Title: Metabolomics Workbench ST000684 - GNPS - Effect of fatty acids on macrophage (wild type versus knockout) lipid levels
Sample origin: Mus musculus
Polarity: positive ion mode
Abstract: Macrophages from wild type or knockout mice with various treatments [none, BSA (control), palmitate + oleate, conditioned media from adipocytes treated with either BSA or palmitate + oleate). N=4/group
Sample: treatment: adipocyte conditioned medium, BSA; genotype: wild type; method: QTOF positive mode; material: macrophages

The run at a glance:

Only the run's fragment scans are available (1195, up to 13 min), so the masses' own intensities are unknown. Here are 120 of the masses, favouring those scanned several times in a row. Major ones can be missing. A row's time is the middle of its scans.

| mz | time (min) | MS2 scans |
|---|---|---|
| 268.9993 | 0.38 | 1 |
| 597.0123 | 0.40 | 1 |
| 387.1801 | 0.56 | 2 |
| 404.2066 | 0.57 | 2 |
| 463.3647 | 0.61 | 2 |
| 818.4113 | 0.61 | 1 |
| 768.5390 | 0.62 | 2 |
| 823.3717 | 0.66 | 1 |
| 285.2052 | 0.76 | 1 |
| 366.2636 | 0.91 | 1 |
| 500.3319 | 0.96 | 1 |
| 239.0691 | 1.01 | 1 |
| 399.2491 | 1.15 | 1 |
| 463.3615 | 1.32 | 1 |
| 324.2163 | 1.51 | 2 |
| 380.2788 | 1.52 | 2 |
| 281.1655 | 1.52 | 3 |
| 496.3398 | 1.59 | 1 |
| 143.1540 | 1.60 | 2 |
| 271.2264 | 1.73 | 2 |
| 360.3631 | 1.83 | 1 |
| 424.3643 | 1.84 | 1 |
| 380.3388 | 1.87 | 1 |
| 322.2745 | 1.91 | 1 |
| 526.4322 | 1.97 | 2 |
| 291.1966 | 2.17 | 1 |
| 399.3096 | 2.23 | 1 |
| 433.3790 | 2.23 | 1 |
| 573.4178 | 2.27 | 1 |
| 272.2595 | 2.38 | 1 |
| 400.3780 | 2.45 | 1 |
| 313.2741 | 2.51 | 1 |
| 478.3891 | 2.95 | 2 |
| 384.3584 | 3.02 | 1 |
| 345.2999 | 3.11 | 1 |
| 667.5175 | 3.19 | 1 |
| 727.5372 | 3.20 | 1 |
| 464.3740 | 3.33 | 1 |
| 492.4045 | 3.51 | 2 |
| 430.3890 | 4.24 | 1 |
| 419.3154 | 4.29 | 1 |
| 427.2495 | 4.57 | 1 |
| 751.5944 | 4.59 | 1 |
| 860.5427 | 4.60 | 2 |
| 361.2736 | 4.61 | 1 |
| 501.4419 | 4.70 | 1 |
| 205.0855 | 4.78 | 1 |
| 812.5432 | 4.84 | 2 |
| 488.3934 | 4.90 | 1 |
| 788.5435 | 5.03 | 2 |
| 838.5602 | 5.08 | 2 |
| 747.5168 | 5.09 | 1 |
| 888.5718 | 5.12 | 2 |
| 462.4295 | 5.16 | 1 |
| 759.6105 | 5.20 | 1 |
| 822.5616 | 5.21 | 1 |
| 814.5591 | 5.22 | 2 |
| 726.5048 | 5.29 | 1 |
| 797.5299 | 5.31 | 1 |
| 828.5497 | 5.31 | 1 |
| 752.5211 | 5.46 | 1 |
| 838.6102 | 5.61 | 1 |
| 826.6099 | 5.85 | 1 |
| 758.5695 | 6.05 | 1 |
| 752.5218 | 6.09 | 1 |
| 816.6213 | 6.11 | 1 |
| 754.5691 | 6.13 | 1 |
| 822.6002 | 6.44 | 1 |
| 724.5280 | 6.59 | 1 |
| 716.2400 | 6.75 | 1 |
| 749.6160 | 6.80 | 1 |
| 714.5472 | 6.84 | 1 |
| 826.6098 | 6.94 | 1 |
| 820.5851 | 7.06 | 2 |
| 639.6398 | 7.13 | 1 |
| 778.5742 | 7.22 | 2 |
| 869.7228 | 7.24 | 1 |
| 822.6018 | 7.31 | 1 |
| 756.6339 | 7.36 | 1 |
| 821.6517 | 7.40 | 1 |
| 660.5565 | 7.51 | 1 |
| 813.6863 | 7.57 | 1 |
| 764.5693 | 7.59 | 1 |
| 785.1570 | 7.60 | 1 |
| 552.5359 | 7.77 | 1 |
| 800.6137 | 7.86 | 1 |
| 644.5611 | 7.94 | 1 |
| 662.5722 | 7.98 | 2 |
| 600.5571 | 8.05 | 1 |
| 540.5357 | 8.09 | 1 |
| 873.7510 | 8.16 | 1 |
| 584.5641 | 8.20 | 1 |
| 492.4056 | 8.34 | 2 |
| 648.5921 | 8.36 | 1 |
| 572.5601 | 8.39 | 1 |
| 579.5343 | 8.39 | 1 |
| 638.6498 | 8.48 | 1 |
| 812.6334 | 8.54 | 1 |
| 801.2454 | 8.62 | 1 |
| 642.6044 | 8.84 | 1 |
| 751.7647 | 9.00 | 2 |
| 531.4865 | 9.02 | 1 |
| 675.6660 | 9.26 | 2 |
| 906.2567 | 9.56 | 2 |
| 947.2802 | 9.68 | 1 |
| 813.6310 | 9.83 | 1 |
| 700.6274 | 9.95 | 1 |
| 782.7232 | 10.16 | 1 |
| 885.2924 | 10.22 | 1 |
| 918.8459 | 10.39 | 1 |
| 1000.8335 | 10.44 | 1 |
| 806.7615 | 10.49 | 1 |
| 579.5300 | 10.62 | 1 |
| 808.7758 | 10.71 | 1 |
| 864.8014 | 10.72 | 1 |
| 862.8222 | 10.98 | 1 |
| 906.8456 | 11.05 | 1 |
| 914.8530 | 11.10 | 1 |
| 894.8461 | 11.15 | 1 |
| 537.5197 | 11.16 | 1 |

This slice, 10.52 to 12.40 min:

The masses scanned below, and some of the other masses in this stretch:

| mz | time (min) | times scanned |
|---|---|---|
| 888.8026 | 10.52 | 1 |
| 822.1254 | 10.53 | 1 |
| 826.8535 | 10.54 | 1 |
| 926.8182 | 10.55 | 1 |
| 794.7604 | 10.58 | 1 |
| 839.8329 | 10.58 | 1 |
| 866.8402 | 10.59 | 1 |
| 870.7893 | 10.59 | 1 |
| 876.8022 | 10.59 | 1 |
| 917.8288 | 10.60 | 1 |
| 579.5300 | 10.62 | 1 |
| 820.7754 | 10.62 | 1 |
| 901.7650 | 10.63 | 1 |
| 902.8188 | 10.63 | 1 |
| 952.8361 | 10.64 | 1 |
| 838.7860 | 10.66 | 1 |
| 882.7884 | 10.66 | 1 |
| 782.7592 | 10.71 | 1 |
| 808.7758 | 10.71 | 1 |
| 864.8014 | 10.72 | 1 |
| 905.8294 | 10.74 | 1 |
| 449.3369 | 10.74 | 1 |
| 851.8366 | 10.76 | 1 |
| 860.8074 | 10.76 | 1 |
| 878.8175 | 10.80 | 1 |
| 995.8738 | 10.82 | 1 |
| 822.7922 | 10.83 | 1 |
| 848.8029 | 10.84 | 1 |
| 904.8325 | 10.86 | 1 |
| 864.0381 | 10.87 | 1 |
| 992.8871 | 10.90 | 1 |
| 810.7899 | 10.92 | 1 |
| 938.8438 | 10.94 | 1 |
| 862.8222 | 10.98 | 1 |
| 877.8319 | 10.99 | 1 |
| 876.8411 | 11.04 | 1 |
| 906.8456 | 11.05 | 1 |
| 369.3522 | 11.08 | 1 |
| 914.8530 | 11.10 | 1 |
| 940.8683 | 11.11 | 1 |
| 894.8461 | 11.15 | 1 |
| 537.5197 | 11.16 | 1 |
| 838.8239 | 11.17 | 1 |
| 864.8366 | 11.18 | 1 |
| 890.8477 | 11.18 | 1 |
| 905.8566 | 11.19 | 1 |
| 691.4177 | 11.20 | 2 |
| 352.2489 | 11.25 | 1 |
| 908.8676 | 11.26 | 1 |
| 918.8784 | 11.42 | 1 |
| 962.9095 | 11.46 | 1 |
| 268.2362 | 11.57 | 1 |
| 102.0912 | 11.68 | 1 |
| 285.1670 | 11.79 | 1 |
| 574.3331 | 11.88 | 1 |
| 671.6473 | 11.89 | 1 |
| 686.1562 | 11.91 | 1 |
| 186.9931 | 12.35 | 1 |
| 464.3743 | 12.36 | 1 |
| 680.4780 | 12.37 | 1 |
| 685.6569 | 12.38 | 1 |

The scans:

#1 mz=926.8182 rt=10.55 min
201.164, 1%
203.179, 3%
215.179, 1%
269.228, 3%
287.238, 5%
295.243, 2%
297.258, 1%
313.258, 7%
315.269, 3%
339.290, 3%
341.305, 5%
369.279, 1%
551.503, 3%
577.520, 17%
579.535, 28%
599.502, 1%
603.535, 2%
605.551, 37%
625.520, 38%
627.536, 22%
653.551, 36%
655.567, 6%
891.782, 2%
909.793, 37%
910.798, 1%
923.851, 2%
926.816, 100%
triacylglycerol; TG 56:5; C59H104O6; [M+NH4]+.
Peaks:
- 926.816 C59H108NO6+ (precursor)
- 909.793 C59H105O6+ (loss of NH3)
- 891.782 C59H103O5+ (loss of H2O + NH3)
- 655.567 C43H75O4+
- 653.551 C43H73O4+
- 627.536 C41H71O4+
- 625.520 C41H69O4+
- 605.551 C39H73O4+
- 603.535 C39H71O4+
- 579.535 C37H71O4+
- 577.520 C37H69O4+
- 551.503 C35H67O4+
- 341.305 C21H41O3+
- 339.290 C21H39O3+
- 315.269 C22H35O+
- 295.243 C22H31+
- 287.238 C20H31O+
- 269.228 C20H29+
- 203.179 C15H23+

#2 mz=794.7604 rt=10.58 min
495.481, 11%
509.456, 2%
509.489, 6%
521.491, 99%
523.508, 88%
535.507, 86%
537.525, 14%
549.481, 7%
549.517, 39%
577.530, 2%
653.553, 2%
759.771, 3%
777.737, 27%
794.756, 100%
Ion C50H100NO5+, likely [M+NH4]+ of C50H96O5; structure open.
Peaks:
- 794.756 C50H100NO5+ (precursor)
- 537.525 C35H69O3+
- 535.507 C35H67O3+
- 523.508 C34H67O3+
- 521.491 C34H65O3+
- 509.489 C33H65O3+

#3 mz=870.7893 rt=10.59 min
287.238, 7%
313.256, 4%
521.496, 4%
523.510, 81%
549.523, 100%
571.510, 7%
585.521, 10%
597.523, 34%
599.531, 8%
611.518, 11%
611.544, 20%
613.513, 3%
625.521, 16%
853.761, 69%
Ion C56H104NO5+, likely [M+NH4]+ of C56H100O5; structure open.
Peaks:
- 853.761 C56H101O5+ (loss of NH3)
- 597.523 C40H69O3+
- 585.521 C39H69O3+
- 571.510 C38H67O3+
- 549.523 C36H69O3+
- 523.510 C34H67O3+
- 287.238 C20H31O+

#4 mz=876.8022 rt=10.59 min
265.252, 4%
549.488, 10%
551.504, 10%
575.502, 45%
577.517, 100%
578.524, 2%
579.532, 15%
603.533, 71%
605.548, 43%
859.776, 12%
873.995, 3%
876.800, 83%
[M+NH4]+ of TG 52:2, C55H102O6 (rule-based lipid annotation).
Peaks:
- 876.800 C55H106NO6+ (precursor)
- 859.776 C55H103O6+ (loss of NH3)
- 605.548 C39H73O4+
- 603.533 C39H71O4+
- 579.532 C37H71O4+
- 577.517 C37H69O4+
- 575.502 C37H67O4+
- 551.504 C35H67O4+
- 549.488 C35H65O4+

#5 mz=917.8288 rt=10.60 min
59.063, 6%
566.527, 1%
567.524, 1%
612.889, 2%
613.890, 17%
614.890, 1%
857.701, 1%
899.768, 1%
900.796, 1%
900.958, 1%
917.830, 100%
The ion is C57H109N2O6+. Another ion of the same compound would help confirm this.

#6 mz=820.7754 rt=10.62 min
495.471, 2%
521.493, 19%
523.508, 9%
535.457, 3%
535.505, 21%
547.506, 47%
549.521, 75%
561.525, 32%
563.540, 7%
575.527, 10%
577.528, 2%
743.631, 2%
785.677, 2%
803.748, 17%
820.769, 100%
Ion formula probably C52H102NO5+.
Peaks:
- 820.769 C52H102NO5+ (precursor)
- 803.748 C52H99O5+ (loss of NH3)
- 575.527 C37H69NO3+•
- 563.540 C37H71O3+
- 561.525 C37H69O3+
- 549.521 C36H69O3+
- 547.506 C36H67O3+
- 535.505 C35H67O3+
- 523.508 C34H67O3+
- 521.493 C34H65O3+

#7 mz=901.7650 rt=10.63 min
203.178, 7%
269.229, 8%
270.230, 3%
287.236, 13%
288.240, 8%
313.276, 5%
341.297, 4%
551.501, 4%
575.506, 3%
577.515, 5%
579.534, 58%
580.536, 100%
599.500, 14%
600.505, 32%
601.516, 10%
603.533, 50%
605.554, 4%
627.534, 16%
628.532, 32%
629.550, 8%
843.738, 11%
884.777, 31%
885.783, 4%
Ion formula probably C58H102NaO5+. Another ion of the same compound would help confirm this.
Peaks:
- 287.236 C20H31O+
- 203.178 C15H23+

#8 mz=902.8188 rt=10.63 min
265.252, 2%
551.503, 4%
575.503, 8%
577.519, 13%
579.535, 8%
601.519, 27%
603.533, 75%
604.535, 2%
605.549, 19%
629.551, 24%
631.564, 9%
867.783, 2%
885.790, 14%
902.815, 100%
Level 3: TG 54:3 | C57H104O6 | [M+NH4]+.
Peaks:
- 902.815 C57H108NO6+ (precursor)
- 885.790 C57H105O6+ (loss of NH3)
- 631.564 C41H75O4+
- 629.551 C41H73O4+
- 605.549 C39H73O4+
- 603.533 C39H71O4+
- 601.519 C39H69O4+
- 579.535 C37H71O4+
- 577.519 C37H69O4+
- 575.503 C37H67O4+
- 551.503 C35H67O4+

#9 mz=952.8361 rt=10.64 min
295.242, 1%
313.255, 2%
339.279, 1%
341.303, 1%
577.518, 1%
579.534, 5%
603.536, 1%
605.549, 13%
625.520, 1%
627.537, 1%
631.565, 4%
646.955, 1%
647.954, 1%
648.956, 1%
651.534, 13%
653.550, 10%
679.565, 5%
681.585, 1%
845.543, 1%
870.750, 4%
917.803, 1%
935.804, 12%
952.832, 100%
The ion is C61H110NO6+.
Peaks:
- 952.832 C61H110NO6+ (precursor)
- 935.804 C61H107O6+ (loss of NH3)
- 870.750 C55H100NO6+ (loss of C6H10)
- 679.565 C45H75O4+
- 653.550 C43H73O4+
- 651.534 C43H71O4+
- 631.565 C41H75O4+
- 627.537 C41H71O4+
- 625.520 C41H69O4+
- 605.549 C39H73O4+
- 603.536 C39H71O4+
- 579.534 C37H71O4+
- 577.518 C37H69O4+
- 341.303 C21H41O3+
- 295.242 C22H31+

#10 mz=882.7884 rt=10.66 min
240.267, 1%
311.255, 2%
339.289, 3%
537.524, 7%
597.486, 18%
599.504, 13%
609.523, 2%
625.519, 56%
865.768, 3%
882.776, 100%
Ion formula probably C57H104NO5+.
Peaks:
- 865.768 C57H101O5+ (loss of NH3)
- 625.519 C41H69O4+
- 599.504 C39H67O4+
- 597.486 C39H65O4+
- 537.524 C35H69O3+
- 339.289 C21H39O3+

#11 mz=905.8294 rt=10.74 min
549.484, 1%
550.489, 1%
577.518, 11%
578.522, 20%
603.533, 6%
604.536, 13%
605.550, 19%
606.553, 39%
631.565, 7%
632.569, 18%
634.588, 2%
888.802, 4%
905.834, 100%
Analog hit: TG 52:2 | [M+NH4]+ | delta +29.0265 | +CH3N. That gives C56H105NO6 ([M+NH4]+). The formula is firmer than the structure.
Peaks:
- 905.834 C56H109N2O6+ (precursor)
- 631.565 C41H75O4+
- 605.550 C39H73O4+

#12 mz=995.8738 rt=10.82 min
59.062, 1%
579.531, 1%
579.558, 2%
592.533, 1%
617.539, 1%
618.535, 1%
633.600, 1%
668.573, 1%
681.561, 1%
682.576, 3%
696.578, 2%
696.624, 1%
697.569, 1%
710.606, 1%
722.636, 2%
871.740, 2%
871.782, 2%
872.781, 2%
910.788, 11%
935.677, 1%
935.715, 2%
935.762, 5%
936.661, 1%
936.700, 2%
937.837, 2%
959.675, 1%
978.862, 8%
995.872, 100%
Ion formula probably C63H115N2O6+. Another ion of the same compound would help confirm this.
Peaks:
- 995.872 C63H115N2O6+ (precursor)
- 937.837 C60H109N2O5+ (loss of C3H6O)
- 910.788 C58H104NO6+ (loss of C5H11N)
- 872.781 C56H104O6+•
- 871.782 C55H103N2O5+ (loss of C8H12O)
- 710.606 C46H80NO4+
- 696.578 C44H76N2O4+•
- 682.576 C44H76NO4+
- 617.539 C39H71NO4+•
- 579.531 C37H71O4+

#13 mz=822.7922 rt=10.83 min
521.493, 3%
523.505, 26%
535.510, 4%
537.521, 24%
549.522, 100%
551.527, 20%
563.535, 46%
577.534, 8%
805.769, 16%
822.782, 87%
Ion formula probably C52H104NO5+.
Peaks:
- 822.782 C52H104NO5+ (precursor)
- 549.522 C36H69O3+
- 537.521 C35H69O3+

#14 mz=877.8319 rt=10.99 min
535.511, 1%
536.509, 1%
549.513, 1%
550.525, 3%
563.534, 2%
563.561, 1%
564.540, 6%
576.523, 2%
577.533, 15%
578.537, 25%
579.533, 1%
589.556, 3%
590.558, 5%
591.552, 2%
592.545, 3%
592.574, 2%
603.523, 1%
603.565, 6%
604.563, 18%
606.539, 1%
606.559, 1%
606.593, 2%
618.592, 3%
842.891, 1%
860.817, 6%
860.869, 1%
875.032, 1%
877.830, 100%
The ion is C55H109N2O5+. Another ion of the same compound would help confirm this.
Peaks:
- 877.830 C55H109N2O5+ (precursor)
- 604.563 C39H74NO3+
- 603.565 C35H75N2O5+
- 589.556 C39H73O3+
- 579.533 C37H71O4+
- 577.533 C36H69N2O3+

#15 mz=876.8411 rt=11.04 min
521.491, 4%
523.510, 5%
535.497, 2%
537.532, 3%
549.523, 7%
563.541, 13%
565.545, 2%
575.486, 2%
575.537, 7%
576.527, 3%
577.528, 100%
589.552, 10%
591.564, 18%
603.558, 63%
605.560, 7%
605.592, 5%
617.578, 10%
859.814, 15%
Ion formula probably C56H110NO5+. This scan alone may not settle the call.

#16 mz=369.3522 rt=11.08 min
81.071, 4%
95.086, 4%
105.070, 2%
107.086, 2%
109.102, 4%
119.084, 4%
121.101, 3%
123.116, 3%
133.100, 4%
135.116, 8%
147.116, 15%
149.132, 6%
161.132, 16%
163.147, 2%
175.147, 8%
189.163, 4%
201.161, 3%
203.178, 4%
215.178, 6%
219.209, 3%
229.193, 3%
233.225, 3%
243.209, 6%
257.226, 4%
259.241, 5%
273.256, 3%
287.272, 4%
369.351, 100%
The ion is C27H45+.
Peaks:
- 369.351 C27H45+ (precursor)
- 287.272 C21H35+ (loss of C6H10)
- 259.241 C19H31+ (loss of C8H14)
- 257.226 C19H29+ (loss of C8H16)
- 243.209 C18H27+ (loss of C9H18)
- 233.225 C17H29+ (loss of C10H16)
- 219.209 C16H27+ (loss of C11H18)
- 215.178 C16H23+ (loss of C11H22)
- 203.178 C15H23+ (loss of C12H22)
- 189.163 C14H21+ (loss of C13H24)
- 175.147 C13H19+ (loss of C14H26)
- 163.147 C12H19+
- 161.132 C12H17+
- 149.132 C11H17+
- 147.116 C11H15+
- 135.116 C10H15+
- 133.100 C10H13+
- 123.116 C9H15+
- 121.101 C9H13+
- 119.084 C9H11+
- 109.102 C8H13+
- 107.086 C8H11+
- 105.070 C8H9+
- 95.086 C7H11+
- 81.071 C6H9+

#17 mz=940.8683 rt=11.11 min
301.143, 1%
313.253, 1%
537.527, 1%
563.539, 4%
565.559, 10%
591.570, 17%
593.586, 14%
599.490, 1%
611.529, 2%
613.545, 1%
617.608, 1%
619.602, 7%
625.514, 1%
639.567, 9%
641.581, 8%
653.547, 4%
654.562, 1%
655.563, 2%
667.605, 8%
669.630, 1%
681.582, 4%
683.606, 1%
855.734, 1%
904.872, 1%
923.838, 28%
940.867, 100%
The ion is C61H114NO5+.
Peaks:
- 940.867 C61H114NO5+ (precursor)
- 923.838 C61H111O5+ (loss of NH3)
- 667.605 C45H79O3+
- 655.563 C43H75O4+
- 639.567 C43H75O3+
- 619.602 C41H79O3+
- 593.586 C39H77O3+
- 591.570 C39H75O3+
- 565.559 C40H71N+•
- 563.539 C37H71O3+

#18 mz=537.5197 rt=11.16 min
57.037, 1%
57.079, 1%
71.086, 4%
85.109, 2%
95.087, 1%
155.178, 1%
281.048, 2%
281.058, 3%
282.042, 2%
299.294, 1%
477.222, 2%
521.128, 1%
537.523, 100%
Low-mass fragments fit 155.178 C11H23+, 71.086 C5H11+. No confident formula. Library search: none.

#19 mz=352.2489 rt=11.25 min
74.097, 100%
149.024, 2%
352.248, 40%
The ion is C20H34NO4+.
Peaks:
- 352.248 C20H34NO4+ (precursor)
- 74.097 C4H12N+

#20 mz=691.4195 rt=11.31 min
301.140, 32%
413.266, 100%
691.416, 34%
The ion is C40H60NaO8+.
Peaks:
- 691.416 C40H60NaO8+ (precursor)
- 301.140 C16H22NaO4+

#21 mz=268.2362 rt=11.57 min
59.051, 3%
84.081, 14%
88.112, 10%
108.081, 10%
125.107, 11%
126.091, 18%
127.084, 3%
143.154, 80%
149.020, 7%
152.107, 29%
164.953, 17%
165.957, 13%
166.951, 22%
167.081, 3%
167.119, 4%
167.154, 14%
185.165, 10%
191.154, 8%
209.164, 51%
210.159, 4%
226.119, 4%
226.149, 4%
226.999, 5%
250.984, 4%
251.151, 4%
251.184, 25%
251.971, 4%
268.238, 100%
Low-mass fragments fit 167.154 C10H19N2+, 143.154 C8H19N2+, 125.107 C7H13N2+, 88.112 C5H14N+. No confident formula. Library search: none.

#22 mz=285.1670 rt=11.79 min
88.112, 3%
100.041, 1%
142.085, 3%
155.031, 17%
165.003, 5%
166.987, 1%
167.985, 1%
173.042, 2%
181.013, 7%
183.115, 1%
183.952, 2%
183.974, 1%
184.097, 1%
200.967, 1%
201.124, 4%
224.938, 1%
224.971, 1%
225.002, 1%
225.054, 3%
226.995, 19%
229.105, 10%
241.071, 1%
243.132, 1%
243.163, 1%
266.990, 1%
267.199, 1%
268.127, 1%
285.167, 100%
Neutral losses: C4H8 to 229.105. Low-mass fragments fit 88.112 C5H14N+. No confident formula. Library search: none.

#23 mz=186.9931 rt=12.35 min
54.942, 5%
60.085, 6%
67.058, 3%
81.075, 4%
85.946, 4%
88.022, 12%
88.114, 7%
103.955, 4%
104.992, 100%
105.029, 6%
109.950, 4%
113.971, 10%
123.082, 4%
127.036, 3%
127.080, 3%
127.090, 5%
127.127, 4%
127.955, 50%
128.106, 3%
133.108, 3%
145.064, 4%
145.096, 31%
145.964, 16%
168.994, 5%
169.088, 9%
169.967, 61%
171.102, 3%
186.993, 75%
Neutral losses: NH3 to 169.967. No confident formula. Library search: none.

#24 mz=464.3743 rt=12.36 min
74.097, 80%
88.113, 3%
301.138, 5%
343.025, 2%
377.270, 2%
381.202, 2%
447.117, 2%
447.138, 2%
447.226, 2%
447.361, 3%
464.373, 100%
Ion formula probably C28H50NO4+. Likely class: Steroids and steroid derivatives.
Peaks:
- 464.373 C28H50NO4+ (precursor)
- 74.097 C4H12N+

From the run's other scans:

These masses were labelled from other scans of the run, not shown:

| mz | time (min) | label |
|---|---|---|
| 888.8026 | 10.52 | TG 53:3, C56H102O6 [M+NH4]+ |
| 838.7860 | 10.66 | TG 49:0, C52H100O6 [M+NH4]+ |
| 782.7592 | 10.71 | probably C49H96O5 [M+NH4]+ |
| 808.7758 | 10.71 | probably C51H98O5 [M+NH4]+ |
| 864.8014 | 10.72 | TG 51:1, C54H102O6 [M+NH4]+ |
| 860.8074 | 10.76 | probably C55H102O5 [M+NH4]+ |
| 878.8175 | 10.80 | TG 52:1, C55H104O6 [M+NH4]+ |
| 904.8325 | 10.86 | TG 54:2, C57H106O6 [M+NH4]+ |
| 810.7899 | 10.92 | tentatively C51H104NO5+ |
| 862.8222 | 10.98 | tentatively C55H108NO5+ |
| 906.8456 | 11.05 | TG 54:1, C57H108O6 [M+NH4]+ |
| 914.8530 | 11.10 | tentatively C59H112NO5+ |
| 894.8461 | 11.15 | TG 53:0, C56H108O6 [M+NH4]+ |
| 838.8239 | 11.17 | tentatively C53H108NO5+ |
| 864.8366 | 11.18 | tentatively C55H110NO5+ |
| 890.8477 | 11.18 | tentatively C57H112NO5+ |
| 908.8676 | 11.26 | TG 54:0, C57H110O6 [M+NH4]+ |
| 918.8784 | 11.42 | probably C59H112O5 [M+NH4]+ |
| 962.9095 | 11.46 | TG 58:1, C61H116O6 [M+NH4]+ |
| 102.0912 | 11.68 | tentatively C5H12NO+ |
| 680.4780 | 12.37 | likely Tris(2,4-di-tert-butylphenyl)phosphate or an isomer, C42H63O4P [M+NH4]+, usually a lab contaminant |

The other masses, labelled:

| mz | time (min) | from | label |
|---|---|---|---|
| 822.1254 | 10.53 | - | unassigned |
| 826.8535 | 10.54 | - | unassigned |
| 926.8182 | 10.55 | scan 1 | TG 56:5, C59H104O6 [M+NH4]+ |
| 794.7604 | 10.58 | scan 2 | probably C50H96O5 [M+NH4]+ |
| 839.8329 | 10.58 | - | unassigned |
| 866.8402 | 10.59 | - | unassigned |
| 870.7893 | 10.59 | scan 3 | probably C56H100O5 [M+NH4]+ |
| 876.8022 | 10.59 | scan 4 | TG 52:2, C55H102O6 [M+NH4]+ |
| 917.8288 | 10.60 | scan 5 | probably C57H109N2O6+ |
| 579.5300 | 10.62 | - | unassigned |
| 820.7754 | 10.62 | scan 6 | tentatively C52H102NO5+ |
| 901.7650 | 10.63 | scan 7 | tentatively C58H102NaO5+ |
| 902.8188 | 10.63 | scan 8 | TG 54:3, C57H104O6 [M+NH4]+ |
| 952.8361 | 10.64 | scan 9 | C61H110NO6+ |
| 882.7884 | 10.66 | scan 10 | tentatively C57H104NO5+ |
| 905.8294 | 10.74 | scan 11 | probably C56H105NO6 [M+NH4]+ |
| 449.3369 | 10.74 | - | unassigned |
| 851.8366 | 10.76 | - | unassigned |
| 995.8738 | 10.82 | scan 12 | tentatively C63H115N2O6+ |
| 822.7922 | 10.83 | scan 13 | tentatively C52H104NO5+ |
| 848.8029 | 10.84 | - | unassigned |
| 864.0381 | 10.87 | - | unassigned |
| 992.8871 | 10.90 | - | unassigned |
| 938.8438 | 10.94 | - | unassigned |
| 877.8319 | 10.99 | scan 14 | probably C55H109N2O5+ |
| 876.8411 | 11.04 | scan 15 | tentatively C56H110NO5+ |
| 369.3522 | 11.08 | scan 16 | C27H45+ |
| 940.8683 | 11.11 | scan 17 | C61H114NO5+ |
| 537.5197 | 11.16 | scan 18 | unassigned |
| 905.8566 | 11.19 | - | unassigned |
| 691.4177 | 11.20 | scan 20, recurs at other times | C40H60NaO8+ (perhaps background, or a peak's tail) |
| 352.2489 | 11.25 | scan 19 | C20H34NO4+ |
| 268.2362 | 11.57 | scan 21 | unassigned |
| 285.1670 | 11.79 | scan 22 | unassigned |
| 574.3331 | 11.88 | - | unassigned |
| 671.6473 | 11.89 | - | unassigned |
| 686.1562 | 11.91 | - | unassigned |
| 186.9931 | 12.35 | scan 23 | unassigned |
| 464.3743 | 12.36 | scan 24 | tentatively C28H50NO4+ |
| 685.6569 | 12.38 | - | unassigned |